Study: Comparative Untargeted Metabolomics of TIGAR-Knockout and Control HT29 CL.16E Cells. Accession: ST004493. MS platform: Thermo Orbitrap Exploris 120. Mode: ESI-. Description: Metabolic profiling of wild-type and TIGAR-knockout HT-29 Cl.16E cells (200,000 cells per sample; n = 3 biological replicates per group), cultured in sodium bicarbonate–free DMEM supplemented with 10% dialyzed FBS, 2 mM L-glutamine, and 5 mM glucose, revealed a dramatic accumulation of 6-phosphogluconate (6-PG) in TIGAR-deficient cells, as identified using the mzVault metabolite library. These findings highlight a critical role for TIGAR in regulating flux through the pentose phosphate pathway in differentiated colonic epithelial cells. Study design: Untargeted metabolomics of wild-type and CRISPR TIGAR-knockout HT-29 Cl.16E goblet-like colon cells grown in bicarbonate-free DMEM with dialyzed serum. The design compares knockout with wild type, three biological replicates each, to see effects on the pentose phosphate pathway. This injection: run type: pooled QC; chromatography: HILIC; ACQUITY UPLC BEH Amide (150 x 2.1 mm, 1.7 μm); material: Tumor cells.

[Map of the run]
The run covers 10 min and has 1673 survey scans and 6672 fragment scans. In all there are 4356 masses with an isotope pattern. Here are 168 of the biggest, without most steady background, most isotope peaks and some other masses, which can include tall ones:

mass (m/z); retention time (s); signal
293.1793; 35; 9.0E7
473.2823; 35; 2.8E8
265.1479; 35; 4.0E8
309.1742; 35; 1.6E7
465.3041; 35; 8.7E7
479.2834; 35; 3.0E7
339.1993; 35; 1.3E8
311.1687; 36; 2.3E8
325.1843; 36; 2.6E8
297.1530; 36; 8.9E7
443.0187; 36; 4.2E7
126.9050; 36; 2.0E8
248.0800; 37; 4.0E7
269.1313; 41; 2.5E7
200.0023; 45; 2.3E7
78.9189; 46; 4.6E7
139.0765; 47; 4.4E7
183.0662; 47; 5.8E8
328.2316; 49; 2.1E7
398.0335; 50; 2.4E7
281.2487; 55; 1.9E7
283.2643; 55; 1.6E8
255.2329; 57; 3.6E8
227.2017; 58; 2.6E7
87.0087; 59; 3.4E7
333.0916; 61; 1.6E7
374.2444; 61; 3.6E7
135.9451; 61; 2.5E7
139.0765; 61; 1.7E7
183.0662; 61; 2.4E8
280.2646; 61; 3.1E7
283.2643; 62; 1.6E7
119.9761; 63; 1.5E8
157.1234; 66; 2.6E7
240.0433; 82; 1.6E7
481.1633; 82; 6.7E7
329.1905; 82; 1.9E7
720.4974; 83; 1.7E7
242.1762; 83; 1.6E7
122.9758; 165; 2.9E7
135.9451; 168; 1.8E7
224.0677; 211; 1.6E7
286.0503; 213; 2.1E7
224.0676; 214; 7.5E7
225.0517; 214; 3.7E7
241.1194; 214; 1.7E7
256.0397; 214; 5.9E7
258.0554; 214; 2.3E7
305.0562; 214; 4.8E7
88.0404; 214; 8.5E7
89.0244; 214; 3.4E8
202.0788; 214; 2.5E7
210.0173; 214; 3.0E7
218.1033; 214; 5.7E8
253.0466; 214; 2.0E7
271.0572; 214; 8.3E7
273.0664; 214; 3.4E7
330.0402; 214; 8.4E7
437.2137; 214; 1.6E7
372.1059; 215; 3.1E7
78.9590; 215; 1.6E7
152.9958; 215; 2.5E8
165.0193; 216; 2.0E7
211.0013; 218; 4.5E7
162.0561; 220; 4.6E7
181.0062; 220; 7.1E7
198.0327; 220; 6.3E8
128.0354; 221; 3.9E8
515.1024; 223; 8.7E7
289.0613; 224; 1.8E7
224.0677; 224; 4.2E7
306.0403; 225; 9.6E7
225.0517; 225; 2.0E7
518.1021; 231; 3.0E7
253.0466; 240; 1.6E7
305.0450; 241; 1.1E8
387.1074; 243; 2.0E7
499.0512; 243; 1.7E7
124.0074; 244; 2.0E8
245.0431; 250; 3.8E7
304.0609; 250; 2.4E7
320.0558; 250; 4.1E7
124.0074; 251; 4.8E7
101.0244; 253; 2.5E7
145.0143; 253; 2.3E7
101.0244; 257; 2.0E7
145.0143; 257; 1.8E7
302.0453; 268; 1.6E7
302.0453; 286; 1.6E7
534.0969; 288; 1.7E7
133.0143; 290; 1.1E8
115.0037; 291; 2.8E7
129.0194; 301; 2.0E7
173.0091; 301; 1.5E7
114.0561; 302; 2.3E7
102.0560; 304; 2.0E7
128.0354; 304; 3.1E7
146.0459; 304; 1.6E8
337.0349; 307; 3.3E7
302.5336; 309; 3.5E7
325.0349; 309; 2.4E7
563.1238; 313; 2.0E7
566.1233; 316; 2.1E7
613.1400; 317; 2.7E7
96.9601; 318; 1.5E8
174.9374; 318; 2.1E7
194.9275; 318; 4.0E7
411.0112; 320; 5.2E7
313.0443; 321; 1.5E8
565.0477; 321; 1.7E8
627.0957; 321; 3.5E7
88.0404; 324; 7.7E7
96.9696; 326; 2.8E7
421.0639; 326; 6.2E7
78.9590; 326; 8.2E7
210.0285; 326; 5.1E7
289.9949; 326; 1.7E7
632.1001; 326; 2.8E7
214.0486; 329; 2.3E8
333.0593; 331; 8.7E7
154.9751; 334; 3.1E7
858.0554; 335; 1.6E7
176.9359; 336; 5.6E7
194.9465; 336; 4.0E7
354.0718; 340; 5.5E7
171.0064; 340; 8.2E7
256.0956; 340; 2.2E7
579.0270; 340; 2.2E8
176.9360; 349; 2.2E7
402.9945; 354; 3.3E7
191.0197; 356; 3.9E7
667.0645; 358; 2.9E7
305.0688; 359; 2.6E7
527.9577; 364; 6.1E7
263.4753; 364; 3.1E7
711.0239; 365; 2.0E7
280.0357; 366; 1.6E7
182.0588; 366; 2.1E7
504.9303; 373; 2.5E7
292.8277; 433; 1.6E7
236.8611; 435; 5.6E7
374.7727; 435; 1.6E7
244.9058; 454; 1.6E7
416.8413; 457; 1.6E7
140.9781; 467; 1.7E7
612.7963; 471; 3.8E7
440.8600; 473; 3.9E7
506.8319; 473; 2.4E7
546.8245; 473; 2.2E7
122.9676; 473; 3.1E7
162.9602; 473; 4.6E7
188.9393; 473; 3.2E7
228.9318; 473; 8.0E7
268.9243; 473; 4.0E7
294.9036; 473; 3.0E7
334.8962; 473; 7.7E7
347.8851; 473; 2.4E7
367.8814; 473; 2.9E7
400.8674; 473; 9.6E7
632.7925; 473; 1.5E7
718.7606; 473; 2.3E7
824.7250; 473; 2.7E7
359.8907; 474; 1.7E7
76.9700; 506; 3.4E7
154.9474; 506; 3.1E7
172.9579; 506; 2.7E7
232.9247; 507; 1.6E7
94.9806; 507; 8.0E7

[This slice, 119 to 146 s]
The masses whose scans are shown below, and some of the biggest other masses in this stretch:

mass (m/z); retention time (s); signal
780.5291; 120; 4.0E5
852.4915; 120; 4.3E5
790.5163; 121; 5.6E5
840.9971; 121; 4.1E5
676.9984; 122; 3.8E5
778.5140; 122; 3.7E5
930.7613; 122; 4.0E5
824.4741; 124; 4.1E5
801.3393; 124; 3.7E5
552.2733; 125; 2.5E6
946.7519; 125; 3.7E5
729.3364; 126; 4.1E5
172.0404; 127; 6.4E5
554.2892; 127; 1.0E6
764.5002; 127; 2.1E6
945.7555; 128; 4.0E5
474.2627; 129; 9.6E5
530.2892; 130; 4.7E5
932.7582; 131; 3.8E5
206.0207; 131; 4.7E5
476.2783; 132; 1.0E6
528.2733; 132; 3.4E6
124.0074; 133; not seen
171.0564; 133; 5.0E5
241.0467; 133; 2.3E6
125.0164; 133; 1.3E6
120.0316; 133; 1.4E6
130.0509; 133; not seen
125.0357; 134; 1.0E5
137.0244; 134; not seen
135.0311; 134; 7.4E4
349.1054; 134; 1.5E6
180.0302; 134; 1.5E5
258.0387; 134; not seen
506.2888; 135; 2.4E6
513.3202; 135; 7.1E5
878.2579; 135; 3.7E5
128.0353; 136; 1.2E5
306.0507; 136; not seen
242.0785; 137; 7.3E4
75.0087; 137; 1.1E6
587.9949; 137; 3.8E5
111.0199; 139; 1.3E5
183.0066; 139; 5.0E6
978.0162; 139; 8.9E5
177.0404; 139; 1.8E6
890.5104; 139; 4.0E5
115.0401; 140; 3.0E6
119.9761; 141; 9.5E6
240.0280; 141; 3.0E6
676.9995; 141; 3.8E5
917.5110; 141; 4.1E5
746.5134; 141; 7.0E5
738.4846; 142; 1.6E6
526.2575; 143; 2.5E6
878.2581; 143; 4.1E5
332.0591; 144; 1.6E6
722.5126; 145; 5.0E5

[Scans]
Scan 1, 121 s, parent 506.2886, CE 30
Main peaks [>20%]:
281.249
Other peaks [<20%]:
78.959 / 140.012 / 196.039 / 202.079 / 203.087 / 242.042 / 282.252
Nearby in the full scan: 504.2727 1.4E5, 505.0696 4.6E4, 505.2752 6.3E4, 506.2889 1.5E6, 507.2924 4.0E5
Likely formula C24H46NO8P ([M-H]-, ion C24H45NO8P-).
Structure candidates for C24H46NO8P [M-H]-, most likely first: 0.09 CCCCCCCCC=CCCCCCCCC(=O)OCC(COP(=O)(O)OCCN)OC=O (in silico) | 0.08 CCCCCCCCC=CCCCCCCCC(=O)OC(COC=O)COP(=O)(O)OCCN (in silico) | 0.83 not listed
Fragment ions: 140.012 = C2H7NO4P- | 281.249 = C18H33O2-

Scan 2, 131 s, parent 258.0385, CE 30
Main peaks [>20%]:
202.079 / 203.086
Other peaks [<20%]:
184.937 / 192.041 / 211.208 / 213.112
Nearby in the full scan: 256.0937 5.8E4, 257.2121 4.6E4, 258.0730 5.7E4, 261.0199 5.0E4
Tentative composition C7H13ClNO7-. This ion alone may not settle the call. Much of the strong signal is not assigned to this ion.

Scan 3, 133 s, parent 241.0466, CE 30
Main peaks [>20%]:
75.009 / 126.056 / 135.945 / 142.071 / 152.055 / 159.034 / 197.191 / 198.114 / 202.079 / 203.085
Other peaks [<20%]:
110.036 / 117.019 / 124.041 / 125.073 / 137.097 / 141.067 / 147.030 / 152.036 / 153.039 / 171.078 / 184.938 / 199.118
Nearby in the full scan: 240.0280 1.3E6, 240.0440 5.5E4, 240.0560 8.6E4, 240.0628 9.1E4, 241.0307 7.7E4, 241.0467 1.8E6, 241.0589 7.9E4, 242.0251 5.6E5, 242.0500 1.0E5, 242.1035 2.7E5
Ion formula C9H9N2O6-; adduct and structure open. A better scan would help confirm this. Much of the strong signal is not assigned to this ion.

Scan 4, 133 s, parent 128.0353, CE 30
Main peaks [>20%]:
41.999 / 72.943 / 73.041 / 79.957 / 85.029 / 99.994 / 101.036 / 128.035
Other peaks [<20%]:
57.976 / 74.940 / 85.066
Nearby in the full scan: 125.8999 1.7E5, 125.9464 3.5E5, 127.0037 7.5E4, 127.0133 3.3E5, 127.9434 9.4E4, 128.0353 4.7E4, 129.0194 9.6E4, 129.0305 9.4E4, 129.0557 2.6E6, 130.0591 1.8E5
Tentative composition C5H6NO3-. The spectrum may be mixed.

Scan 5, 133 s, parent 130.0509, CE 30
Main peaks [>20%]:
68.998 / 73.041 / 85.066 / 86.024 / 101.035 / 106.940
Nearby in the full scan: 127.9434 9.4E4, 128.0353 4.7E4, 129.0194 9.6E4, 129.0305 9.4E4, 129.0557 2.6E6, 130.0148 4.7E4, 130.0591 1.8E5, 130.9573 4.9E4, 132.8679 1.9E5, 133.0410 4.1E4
Ion formula C5H8NO3-; adduct and structure open.

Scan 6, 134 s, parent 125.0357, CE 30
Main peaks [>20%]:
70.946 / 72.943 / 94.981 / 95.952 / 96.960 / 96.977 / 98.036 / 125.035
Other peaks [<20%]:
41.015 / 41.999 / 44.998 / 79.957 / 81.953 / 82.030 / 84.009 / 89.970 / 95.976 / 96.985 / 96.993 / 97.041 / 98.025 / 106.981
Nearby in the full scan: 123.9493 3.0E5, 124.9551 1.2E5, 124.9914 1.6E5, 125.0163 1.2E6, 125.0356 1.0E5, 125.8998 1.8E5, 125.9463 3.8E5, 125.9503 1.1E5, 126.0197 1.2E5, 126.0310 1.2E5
Likely formula C5H6N2O2 ([M-H]-, ion C5H5N2O2-). The spectrum may be mixed.

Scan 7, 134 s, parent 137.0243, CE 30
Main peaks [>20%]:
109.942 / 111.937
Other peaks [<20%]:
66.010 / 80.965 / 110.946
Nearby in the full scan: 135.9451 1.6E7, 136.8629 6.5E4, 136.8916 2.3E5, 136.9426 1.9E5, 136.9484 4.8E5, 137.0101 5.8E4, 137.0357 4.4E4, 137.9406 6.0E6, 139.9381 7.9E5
Likely formula C7H6O3 ([M-H]-, ion C7H5O3-). Much of the strong signal is not assigned to this ion.

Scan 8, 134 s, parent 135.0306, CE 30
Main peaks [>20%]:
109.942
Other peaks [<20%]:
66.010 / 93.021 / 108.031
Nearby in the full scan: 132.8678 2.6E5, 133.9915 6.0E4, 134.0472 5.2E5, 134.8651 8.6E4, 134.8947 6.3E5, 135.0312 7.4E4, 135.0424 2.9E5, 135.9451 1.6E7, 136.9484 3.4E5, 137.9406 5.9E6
Tentative composition C5H3N4O-. Much of the strong signal is not assigned to this ion. The spectrum may be mixed.

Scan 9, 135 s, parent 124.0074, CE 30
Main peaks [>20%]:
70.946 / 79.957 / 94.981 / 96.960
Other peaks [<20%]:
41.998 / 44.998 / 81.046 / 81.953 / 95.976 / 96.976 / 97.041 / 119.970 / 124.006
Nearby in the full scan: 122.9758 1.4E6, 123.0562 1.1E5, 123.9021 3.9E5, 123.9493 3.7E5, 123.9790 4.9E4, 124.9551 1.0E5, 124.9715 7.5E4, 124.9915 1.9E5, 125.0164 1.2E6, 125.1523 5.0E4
[M-H]- of C2H7NO3S; best candidate, uncertain: Taurine, NCCS(=O)(=O)O.
Structure candidates for C2H7NO3S [M-H]-, most likely first: 0.54 Taurine, NCCS(=O)(=O)O | 0.46 not listed
Fragment ions: 41.998 = CNO- | 44.998 = CHO2- | 94.981 = CH3O3S- | 124.006 = precursor

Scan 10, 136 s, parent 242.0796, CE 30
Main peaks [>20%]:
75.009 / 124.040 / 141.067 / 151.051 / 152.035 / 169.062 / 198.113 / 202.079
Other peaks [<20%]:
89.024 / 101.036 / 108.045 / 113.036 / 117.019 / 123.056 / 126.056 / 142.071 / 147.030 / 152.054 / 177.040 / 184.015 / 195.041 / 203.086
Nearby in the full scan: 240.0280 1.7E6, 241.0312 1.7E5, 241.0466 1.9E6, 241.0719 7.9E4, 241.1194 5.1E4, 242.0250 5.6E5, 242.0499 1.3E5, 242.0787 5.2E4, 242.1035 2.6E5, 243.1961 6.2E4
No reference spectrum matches. No confident formula. Small ions: 169.062 C7H9N2O3-, 147.030 C5H7O5-, 141.067 C6H9N2O2-, 126.056 C6H8NO2-, 124.040 C6H6NO2-, 123.056 C6H7N2O-, 117.019 C4H5O4-, 113.036 C4H5N2O2-, 108.045 C6H6NO-, 101.036 C3H5N2O2-, 89.024 C3H5O3-, 75.009 C2H3O3-. The spectrum may be mixed.

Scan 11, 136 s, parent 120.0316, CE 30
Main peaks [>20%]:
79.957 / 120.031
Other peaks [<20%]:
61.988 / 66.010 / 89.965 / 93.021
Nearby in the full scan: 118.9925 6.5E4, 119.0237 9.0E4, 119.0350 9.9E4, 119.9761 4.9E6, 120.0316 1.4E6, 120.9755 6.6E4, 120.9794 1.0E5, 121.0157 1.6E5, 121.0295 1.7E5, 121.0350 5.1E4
Tentative composition C4H2N5-. The spectrum may be mixed.

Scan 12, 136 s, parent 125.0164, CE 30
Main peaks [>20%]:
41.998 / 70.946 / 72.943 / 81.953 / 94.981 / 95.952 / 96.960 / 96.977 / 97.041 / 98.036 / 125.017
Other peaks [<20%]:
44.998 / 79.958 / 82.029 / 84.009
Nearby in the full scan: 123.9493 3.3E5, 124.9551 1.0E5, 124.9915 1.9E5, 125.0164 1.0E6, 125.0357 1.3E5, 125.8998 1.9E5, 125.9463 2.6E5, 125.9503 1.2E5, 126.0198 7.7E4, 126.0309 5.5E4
Reads as inorganic or metal-containing ion.

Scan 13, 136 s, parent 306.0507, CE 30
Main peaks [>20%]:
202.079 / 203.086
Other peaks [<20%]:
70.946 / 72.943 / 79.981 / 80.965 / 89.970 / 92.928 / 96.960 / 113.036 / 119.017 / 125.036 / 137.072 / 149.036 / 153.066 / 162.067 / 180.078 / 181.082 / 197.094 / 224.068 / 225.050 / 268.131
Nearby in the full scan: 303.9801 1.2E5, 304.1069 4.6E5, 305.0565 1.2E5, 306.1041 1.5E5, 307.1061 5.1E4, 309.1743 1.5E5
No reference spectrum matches. No confident formula. Small ions: 137.072 C7H9N2O-, 125.036 C5H5N2O2-, 113.036 C4H5N2O2-.

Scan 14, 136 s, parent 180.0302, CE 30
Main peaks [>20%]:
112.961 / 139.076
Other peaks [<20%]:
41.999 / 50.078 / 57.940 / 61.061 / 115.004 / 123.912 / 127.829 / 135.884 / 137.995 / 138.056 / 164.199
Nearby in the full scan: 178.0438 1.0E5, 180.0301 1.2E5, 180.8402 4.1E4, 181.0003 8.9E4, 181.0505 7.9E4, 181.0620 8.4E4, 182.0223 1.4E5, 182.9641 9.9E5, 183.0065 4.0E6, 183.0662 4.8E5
Tentative composition C8H6NO4-. Much of the strong signal is not assigned to this ion.

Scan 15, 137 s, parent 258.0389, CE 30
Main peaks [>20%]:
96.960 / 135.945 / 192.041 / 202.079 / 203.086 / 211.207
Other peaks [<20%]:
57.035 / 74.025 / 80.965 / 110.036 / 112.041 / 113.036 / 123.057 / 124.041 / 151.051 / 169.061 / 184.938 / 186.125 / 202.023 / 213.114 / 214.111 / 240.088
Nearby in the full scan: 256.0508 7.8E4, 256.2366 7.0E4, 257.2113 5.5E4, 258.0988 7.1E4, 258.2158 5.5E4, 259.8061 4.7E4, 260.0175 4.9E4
Tentative composition C7H13ClNO7-. This ion alone may not settle the call. Much of the strong signal is not assigned to this ion.

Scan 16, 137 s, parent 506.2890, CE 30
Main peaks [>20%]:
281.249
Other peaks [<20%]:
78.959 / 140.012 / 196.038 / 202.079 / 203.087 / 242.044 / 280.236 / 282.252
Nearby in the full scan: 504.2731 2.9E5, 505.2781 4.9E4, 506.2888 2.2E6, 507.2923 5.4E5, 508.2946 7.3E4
Likely formula C24H46NO8P ([M-H]-, ion C24H45NO8P-).
Structure candidates for C24H46NO8P [M-H]-, most likely first: 0.09 CCCCCCCCC=CCCCCCCCC(=O)OCC(COP(=O)(O)OCCN)OC=O (in silico) | 0.08 CCCCCCCCC=CCCCCCCCC(=O)OC(COC=O)COP(=O)(O)OCCN (in silico) | 0.83 not listed
Fragment ions: 140.012 = C2H7NO4P- | 281.249 = C18H33O2-

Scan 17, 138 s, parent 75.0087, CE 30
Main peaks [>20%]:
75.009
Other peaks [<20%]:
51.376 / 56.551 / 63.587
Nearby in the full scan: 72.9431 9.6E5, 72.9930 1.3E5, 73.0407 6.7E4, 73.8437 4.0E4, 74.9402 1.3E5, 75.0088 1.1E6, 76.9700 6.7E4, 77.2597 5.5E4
Ion formula C2H3O3-; adduct and structure open. Possibly formed in the source.

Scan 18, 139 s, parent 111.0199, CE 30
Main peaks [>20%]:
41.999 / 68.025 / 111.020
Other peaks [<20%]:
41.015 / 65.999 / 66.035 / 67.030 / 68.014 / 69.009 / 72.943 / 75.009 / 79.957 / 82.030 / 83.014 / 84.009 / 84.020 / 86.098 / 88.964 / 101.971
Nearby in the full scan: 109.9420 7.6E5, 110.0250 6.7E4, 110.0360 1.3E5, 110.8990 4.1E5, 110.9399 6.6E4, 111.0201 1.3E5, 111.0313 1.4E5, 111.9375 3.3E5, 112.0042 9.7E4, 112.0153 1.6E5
Ion formula C4H3N2O2-; adduct and structure open.
Fragment ions: 41.999 = CNO- | 65.999 = C3NO- | 67.030 = C3H3N2- | 68.014 = C3H2NO- | 69.009 = C2HN2O- | 84.009 = C3H2NO2- | 111.020 = precursor

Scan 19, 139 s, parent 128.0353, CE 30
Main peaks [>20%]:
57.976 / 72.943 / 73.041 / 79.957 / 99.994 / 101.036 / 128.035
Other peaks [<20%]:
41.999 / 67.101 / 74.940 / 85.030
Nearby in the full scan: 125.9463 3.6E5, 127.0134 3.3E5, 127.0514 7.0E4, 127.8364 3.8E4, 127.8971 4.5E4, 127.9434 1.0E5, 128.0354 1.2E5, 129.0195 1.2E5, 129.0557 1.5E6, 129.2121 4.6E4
Tentative composition C5H6NO3-. The spectrum may be mixed.

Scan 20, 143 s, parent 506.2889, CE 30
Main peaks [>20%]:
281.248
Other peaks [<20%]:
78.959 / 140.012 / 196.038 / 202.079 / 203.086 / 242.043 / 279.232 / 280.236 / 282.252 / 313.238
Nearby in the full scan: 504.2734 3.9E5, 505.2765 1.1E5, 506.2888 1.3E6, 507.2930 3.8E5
Likely formula C24H46NO8P ([M-H]-, ion C24H45NO8P-).
Structure candidates for C24H46NO8P [M-H]-, most likely first: 0.15 CCCCCCCCC=CCCCCCCCC(=O)OCC(COP(=O)(O)OCCN)OC=O (in silico) | 0.08 CCCCCCCCC=CCCCCCCCC(=O)OC(COC=O)COP(=O)(O)OCCN (in silico) | 0.77 not listed
Fragment ions: 140.012 = C2H7NO4P- | 281.248 = C18H33O2-

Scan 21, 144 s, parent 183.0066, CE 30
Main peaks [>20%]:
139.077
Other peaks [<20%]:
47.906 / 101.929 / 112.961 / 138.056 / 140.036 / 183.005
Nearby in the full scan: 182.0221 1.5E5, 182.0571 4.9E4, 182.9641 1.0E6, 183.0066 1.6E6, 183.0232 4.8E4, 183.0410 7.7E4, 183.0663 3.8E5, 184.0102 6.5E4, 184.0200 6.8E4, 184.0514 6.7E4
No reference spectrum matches. No confident formula. The spectrum may be mixed.

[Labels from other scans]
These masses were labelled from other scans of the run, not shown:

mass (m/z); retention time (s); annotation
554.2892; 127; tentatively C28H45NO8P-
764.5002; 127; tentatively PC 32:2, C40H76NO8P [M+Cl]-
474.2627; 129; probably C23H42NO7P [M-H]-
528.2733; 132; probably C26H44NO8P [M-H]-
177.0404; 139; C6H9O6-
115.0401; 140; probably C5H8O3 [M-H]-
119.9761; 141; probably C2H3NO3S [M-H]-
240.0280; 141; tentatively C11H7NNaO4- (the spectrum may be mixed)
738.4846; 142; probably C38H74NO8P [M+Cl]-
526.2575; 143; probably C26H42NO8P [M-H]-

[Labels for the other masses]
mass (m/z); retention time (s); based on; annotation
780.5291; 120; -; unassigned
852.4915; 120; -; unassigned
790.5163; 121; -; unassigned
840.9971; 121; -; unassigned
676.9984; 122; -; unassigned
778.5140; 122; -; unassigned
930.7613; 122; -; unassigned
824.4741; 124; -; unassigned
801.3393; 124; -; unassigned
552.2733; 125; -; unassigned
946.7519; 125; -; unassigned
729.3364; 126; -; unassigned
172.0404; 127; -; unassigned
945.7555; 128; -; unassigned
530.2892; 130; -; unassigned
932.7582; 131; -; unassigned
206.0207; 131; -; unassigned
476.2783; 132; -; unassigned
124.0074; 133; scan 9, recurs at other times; tentatively Taurine, C2H7NO3S [M-H]- (not in the survey scan, so doubtful) (perhaps background, or a peak's tail)
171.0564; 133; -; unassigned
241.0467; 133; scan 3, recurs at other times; probably C9H9N2O6- (the spectrum may be mixed) (perhaps background, or a peak's tail)
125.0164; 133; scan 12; probably an inorganic or metal-containing ion
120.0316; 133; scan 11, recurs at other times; tentatively C4H2N5- (the spectrum may be mixed) (perhaps background, or a peak's tail)
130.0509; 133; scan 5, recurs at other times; probably C5H8NO3- (not in the survey scan, so doubtful) (perhaps background, or a peak's tail)
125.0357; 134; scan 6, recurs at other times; probably C5H6N2O2 [M-H]- (the spectrum may be mixed) (perhaps background, or a peak's tail)
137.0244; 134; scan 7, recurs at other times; probably C7H6O3 [M-H]- (the spectrum may be mixed) (not in the survey scan, so doubtful) (perhaps background, or a peak's tail)
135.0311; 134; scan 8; tentatively C5H3N4O- (the spectrum may be mixed)
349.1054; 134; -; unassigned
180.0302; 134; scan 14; tentatively C8H6NO4- (the spectrum may be mixed)
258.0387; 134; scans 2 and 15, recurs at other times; tentatively C7H13ClNO7- (the spectrum may be mixed) (not in the survey scan, so doubtful) (perhaps background, or a peak's tail)
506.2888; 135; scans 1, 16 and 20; probably C24H46NO8P [M-H]-
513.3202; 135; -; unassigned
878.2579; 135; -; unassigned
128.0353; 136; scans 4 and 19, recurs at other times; tentatively C5H6NO3- (the spectrum may be mixed) (perhaps background, or a peak's tail)
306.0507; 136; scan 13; unassigned
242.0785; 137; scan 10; unassigned
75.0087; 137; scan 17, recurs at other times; probably C2H3O3- (perhaps background, or a peak's tail)
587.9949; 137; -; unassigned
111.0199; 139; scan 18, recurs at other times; C4H3N2O2- (perhaps background, or a peak's tail)
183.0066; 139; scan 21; unassigned
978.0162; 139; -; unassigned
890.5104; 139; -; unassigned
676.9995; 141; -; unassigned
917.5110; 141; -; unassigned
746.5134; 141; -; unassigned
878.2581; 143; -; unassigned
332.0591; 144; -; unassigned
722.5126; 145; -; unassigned